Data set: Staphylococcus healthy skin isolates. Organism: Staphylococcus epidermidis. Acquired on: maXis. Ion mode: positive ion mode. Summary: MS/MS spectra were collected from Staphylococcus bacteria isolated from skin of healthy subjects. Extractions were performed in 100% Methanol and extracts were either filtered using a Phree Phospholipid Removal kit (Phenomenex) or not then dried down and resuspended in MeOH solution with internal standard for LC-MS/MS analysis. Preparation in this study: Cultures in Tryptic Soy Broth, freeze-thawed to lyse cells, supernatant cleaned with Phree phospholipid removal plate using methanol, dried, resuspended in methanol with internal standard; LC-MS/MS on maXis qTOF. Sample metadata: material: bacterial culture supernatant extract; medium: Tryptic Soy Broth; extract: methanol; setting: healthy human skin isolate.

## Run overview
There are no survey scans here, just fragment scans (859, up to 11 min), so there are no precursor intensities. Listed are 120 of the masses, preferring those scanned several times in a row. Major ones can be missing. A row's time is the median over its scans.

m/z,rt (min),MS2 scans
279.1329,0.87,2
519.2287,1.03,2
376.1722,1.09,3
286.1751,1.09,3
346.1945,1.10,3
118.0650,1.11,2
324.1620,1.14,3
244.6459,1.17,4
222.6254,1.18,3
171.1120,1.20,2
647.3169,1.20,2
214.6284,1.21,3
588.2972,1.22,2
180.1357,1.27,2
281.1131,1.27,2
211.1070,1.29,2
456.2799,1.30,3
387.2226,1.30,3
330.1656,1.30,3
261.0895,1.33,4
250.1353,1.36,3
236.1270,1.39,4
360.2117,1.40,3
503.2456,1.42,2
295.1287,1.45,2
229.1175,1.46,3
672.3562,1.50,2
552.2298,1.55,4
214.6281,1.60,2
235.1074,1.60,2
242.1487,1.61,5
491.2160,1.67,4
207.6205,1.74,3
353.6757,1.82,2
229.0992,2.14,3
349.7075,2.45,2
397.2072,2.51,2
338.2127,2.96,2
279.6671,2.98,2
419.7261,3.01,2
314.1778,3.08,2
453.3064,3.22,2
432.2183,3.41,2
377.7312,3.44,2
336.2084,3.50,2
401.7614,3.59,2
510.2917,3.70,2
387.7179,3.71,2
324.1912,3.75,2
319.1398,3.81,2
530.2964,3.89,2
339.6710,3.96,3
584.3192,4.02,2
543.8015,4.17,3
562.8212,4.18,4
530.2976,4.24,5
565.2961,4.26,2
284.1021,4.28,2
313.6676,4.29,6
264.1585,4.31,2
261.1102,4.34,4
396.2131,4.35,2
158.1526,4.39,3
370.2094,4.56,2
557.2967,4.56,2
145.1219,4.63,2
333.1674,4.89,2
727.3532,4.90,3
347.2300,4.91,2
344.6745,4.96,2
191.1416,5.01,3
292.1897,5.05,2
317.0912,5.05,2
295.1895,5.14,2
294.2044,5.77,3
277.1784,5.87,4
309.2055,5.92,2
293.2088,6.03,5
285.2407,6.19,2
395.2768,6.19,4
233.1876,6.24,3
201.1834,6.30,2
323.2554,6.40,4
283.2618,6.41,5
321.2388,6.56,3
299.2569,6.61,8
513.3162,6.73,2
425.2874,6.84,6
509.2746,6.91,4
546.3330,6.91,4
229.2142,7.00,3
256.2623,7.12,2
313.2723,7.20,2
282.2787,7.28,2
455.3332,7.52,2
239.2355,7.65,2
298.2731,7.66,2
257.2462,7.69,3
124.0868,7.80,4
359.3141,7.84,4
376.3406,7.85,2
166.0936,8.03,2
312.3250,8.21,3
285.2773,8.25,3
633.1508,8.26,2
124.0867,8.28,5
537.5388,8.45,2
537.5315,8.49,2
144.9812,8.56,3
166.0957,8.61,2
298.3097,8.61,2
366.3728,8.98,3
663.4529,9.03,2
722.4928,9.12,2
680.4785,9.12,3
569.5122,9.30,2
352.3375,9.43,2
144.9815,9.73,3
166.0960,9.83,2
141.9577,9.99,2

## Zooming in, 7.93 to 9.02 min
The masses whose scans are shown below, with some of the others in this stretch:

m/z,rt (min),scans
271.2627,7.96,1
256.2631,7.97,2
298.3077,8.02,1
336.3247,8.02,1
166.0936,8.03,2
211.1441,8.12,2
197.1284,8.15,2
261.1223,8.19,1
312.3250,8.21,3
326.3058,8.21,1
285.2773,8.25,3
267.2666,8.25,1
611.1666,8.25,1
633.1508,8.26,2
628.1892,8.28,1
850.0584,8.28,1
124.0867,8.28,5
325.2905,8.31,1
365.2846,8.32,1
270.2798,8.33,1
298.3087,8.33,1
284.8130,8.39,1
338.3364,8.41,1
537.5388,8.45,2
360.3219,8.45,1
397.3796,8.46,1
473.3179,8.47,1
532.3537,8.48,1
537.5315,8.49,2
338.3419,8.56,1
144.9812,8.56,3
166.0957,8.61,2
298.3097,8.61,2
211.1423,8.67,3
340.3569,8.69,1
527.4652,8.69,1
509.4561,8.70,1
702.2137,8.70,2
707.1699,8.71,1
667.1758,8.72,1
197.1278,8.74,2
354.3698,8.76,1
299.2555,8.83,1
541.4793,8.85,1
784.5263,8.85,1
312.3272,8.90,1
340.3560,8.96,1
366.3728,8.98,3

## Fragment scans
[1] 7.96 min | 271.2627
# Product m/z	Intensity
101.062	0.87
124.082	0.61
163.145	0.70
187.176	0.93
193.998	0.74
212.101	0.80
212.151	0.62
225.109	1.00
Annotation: Best ion formula, uncertain: C17H35O2+. A better scan would help confirm this.

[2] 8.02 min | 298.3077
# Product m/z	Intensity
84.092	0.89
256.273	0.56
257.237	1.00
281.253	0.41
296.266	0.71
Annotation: Best ion formula, uncertain: C19H40NO+.

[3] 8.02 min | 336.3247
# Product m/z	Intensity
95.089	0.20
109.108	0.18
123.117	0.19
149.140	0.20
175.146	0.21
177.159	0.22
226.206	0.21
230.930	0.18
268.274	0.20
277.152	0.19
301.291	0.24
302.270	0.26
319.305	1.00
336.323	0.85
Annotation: Best ion formula, uncertain: C22H42NO+. A better scan would help confirm this. Much of the strong signal is not assigned to this ion.

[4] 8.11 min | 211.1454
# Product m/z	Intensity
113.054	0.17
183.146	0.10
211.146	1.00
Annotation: The ion is C11H19N2O2+. A better scan would help confirm this.

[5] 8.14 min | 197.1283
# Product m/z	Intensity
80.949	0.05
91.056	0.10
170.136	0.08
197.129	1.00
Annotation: Best ion formula, uncertain: C10H17N2O2+.

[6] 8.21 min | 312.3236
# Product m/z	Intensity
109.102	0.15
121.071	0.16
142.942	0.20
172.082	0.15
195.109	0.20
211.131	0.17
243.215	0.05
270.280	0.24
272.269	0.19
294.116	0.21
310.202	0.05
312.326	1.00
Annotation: Best ion formula, uncertain: C20H42NO+. A better scan would help confirm this.

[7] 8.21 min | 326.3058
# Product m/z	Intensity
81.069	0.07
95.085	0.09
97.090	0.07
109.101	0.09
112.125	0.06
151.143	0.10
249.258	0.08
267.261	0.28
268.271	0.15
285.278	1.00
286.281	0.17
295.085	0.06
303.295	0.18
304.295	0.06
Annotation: Best ion formula, uncertain: C20H40NO2+. Estimated probability 0.87.
Peak formulas, by exact mass: m/z 81.069 C6H9+; m/z 95.085 C7H11+; m/z 109.101 C8H13+; m/z 249.258 C18H33+ loss of C2H7NO2; m/z 285.278 C18H37O2+ loss of C2H3N

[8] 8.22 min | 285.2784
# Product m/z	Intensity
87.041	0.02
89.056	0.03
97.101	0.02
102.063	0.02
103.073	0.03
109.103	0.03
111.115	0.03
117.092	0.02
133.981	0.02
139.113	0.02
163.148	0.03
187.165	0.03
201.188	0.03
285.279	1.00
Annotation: Best ion formula, uncertain: C18H37O2+.

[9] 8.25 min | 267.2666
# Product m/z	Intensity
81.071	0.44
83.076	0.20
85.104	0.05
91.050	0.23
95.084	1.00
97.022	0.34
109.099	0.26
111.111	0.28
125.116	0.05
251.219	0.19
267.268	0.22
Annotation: C18H35O+; most likely C18H34O as [M+H]+. No structure assigned. Estimated probability 0.73.
Peak formulas, by exact mass: m/z 81.071 C6H9+ loss of C12H26O; m/z 95.084 C7H11+ loss of C11H24O; m/z 109.099 C8H13+ loss of C10H22O; m/z 267.268 C18H35O+ (precursor)

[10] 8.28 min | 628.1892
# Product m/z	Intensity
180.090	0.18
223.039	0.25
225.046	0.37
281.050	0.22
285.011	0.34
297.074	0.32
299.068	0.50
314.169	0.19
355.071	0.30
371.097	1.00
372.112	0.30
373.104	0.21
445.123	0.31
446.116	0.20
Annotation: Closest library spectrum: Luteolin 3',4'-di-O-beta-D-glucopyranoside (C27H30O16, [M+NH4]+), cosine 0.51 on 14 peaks; too weak to name it.

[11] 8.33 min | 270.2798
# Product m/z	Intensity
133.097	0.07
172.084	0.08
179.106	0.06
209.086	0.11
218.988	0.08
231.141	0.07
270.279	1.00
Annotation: Best ion formula, uncertain: C17H36NO+. A better scan would help confirm this.

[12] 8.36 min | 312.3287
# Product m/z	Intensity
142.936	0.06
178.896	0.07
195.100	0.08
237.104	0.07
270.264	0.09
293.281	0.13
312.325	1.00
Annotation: Best ion formula, uncertain: C20H42NO+. A better scan would help confirm this.

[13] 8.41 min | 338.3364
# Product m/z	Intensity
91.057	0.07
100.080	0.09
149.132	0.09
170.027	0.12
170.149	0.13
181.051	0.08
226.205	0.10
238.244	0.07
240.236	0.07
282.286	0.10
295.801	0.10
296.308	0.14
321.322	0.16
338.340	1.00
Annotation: The ion is C22H44NO+. A better scan would help confirm this.

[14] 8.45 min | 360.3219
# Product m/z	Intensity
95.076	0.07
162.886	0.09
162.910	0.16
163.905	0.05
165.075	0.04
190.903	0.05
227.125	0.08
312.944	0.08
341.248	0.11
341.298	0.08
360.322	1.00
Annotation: The ion is C22H43NNaO+. This ion alone may not settle the call.

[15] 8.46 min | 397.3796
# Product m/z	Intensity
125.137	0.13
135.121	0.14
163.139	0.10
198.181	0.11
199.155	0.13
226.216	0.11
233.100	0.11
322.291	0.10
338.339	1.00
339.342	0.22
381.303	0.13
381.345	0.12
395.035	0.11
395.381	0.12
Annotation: Best ion formula, uncertain: C24H49N2O2+. A better scan would help confirm this. Estimated probability 0.74.
Peak formulas, by exact mass: m/z 226.216 C14H28NO+ loss of C10H21NO; m/z 338.339 C22H44NO+ loss of C2H5NO; m/z 381.345 C23H45N2O2+ loss of CH4
Possible structures for C24H48N2O2 [M+H]+ (probability): N-(20-acetamidoicosyl)acetamide, CC(=O)NCCCCCCCCCCCCCCCCCCCCNC(C)=O 8%; CCCCCCCCCCCCCCCCCC(=O)NCCCCNC(C)=O (in silico) 6%; none of these 86%

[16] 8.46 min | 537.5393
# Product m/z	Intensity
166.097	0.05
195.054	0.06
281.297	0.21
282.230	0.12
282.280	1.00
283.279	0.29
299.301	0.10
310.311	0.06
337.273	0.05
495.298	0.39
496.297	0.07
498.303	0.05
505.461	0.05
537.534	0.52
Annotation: Best ion formula, uncertain: C34H69N2O2+. A better scan would help confirm this. Estimated probability 0.74.
Peak formulas, by exact mass: m/z 281.297 C18H37N2+; m/z 282.280 C18H36NO+; m/z 310.311 C20H40NO+; m/z 537.534 C34H69N2O2+ (precursor)
Possible structures for C34H68N2O2 [M+H]+ (probability): N-[2-(hexadecanoylamino)ethyl]hexadecanamide, CCCCCCCCCCCCCCCC(=O)NCCNC(=O)CCCCCCCCCCCCCCC 24%; 2-hexyl-N-[2-(2-hexyldecanoylamino)ethyl]decanamide, CCCCCCCCC(CCCCCC)C(=O)NCCNC(=O)C(CCCCCC)CCCCCCCC 6%; none of these 70%

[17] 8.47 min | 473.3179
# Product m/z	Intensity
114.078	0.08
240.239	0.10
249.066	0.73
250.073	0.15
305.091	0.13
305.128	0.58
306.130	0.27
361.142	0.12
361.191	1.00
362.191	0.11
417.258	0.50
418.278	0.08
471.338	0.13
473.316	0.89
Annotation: C29H46O3P+; most likely C29H45O3P as [M+H]+. No structure assigned. Estimated probability 0.89. Class: Benzene and substituted derivatives.
Peak formulas, by exact mass: m/z 249.066 C13H14O3P+; m/z 305.128 C17H22O3P+ loss of C12H24; m/z 361.191 C21H30O3P+ loss of C8H16; m/z 417.258 C25H38O3P+ loss of C4H8; m/z 473.316 C29H46O3P+ (precursor)
Possible structures for C29H45O3P [M+H]+ (probability): CC(C)(C)c1ccc(OP(C)(=O)Oc2ccc(C(C)(C)C)cc2C(C)(C)C)c(C(C)(C)C)c1 25%; bis(2,4-ditert-butylphenyl) methyl phosphite, COP(Oc1ccc(C(C)(C)C)cc1C(C)(C)C)Oc1ccc(C(C)(C)C)cc1C(C)(C)C 14%; Cc1cc(C(C)(C)C)c(OP(O)Oc2ccc(C(C)(C)C)cc2C(C)(C)C)c(C(C)(C)C)c1 11%; none of these 50%

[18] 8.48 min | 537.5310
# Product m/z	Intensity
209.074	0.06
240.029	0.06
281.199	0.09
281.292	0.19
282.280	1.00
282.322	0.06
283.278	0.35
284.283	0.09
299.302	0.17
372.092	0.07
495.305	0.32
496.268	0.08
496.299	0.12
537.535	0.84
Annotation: Tentatively N-[2-(hexadecanoylamino)ethyl]hexadecanamide, CCCCCCCCCCCCCCCC(=O)NCCNC(=O)CCCCCCCCCCCCCCC or a related isomer (C34H68N2O2, [M+H]+). A better scan would help confirm this. Estimated probability 0.70.
Peak formulas, by exact mass: m/z 281.292 C18H37N2+; m/z 282.280 C18H36NO+; m/z 537.535 C34H69N2O2+ (precursor)

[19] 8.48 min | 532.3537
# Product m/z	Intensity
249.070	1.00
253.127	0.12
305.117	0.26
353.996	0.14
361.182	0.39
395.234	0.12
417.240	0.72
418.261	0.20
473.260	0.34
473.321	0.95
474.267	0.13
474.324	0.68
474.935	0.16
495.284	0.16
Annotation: Tentative formulas, best first: C38H46NO+ 0.30.

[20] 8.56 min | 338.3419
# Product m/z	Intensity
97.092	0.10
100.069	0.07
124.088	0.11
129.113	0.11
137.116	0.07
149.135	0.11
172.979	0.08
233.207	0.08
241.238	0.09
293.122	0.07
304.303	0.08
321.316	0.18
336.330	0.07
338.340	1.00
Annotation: The ion is C22H44NO+. A better scan would help confirm this.

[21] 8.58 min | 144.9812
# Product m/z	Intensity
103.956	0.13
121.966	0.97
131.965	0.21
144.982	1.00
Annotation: Reads as inorganic or metal-containing ion. Estimated probability 0.80.

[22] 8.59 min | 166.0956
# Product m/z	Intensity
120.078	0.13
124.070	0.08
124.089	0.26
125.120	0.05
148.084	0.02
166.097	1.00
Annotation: The ion is C8H12N3O+. A better scan would help confirm this.

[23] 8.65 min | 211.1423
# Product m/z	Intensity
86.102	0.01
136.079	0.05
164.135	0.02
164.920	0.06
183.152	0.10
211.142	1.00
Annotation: The ion is C11H19N2O2+. A better scan would help confirm this.

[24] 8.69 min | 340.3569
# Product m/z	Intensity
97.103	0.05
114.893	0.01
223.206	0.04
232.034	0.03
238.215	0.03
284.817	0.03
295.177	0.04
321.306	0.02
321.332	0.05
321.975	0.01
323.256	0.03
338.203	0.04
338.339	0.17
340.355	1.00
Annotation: The ion is C22H46NO+. A better scan would help confirm this.

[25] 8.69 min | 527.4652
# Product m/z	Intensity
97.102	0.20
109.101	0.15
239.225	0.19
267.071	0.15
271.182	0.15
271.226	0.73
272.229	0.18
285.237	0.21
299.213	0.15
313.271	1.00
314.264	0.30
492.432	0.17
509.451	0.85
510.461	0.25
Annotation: Best ion formula, uncertain: C32H63O5+.
Peak formulas, by exact mass: m/z 97.102 C7H13+; m/z 109.101 C8H13+; m/z 271.226 C16H31O3+; m/z 313.271 C19H37O3+; m/z 509.451 C32H61O4+ loss of H2O

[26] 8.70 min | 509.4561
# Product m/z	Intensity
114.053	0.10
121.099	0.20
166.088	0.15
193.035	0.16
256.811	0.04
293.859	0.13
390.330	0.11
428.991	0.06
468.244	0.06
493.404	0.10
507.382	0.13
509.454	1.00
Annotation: The ion is C32H61O4+. This ion alone may not settle the call.

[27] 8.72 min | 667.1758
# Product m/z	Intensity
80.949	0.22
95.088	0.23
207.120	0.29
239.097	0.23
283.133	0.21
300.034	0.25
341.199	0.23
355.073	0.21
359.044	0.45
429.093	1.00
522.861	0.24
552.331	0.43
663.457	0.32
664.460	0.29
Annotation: Reads as siloxane background ion. A better scan would help confirm this. Estimated probability 0.93.

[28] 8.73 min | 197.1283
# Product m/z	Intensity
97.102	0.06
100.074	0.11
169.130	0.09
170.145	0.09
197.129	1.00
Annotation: Best ion formula, uncertain: C10H17N2O2+. Estimated probability 0.52.
Peak formulas, by exact mass: m/z 97.102 C7H13+ loss of C3H4N2O2; m/z 100.074 C5H10NO+ loss of C5H7NO; m/z 197.129 C10H17N2O2+ (precursor)
Possible structures for C10H16N2O2 [M+H]+ (probability): CCCC1NC(=O)C2CCCN2C1=O 11%; none of these 89%

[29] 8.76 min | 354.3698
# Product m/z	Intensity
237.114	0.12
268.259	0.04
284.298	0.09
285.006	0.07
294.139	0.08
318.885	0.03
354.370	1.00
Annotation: The ion is C23H48NO+. A better scan would help confirm this.

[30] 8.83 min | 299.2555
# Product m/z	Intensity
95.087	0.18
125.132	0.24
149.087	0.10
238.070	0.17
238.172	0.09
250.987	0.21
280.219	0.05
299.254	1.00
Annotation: Best ion formula, uncertain: C18H35O3+. A better scan would help confirm this.

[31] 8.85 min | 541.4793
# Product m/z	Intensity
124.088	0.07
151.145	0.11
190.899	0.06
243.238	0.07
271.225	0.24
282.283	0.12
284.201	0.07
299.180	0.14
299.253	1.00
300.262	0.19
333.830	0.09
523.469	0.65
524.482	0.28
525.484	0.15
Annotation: Best ion formula, uncertain: C33H65O5+. A better scan would help confirm this.

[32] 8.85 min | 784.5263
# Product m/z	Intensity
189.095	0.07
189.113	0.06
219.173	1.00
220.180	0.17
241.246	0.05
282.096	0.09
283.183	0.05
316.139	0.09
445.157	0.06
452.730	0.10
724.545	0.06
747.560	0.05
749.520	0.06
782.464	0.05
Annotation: [M+H]+ of C48H69N3O6; best candidate, uncertain: Irganox 3114, CC(C)(C)c1cc(Cn2c(=O)n(Cc3cc(C(C)(C)C)c(O)c(C(C)(C)C)c3)c(=O)n(Cc3cc(C(C)(C)C)c(O)c(C(C)(C)C)c3)c2=O)cc(C(C)(C)C)c1O. Estimated probability 0.56.
Peak formulas, by exact mass: m/z 189.113 C9H17O4+; m/z 220.180 C13H22N3+; m/z 282.096 C13H16NO6+

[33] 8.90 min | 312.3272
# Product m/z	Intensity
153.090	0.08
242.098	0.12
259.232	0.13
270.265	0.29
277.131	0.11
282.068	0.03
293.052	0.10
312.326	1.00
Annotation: Best ion formula, uncertain: C20H42NO+. A better scan would help confirm this.

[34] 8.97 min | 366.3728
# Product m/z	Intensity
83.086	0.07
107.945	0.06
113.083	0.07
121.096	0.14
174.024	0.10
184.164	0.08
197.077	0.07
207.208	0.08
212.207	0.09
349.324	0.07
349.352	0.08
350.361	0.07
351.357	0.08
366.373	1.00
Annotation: Best ion formula, uncertain: C24H48NO+.

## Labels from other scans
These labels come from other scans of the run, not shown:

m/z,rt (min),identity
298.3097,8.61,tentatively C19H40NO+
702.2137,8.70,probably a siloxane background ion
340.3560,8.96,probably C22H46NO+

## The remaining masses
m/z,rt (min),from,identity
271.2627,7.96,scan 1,tentatively C17H35O2+
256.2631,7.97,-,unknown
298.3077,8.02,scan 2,tentatively C19H40NO+
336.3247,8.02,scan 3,tentatively C22H42NO+ (the spectrum may be mixed)
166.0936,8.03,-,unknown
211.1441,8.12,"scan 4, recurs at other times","probably C11H19N2O2+ (perhaps background, or a peak's tail)"
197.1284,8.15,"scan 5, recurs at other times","tentatively C10H17N2O2+ (perhaps background, or a peak's tail)"
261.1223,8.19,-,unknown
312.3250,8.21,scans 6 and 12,tentatively C20H42NO+
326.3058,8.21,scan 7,tentatively C20H40NO2+
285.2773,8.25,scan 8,tentatively C18H37O2+
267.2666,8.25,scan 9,probably C18H34O [M+H]+
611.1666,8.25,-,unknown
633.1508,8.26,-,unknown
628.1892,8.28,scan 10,unknown
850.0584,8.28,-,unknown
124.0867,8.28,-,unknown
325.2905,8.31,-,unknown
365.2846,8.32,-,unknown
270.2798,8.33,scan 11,tentatively C17H36NO+
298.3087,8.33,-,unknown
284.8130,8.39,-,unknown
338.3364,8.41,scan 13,probably C22H44NO+
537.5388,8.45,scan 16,tentatively C34H69N2O2+
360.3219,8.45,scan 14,probably C22H43NNaO+
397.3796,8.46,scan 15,tentatively C24H49N2O2+
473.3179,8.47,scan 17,probably C29H45O3P [M+H]+
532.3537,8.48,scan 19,unknown
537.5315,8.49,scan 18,"tentatively N-[2-(hexadecanoylamino)ethyl]hexadecanamide or an isomer, C34H68N2O2 [M+H]+, usually a lab contaminant"
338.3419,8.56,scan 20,probably C22H44NO+
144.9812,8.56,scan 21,probably an inorganic or metal-containing ion
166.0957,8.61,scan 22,probably C8H12N3O+
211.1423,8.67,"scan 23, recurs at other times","probably C11H19N2O2+ (perhaps background, or a peak's tail)"
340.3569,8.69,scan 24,probably C22H46NO+
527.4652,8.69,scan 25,tentatively C32H63O5+
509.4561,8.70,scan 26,probably C32H61O4+
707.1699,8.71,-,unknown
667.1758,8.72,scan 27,probably a siloxane background ion
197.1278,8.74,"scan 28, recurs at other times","tentatively C10H17N2O2+ (perhaps background, or a peak's tail)"
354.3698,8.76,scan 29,probably C23H48NO+
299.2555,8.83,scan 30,tentatively C18H35O3+
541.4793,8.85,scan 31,tentatively C33H65O5+
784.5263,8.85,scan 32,"tentatively Irganox 3114, C48H69N3O6 [M+H]+, usually a lab contaminant"
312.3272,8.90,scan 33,tentatively C20H42NO+
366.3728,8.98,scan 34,tentatively C24H48NO+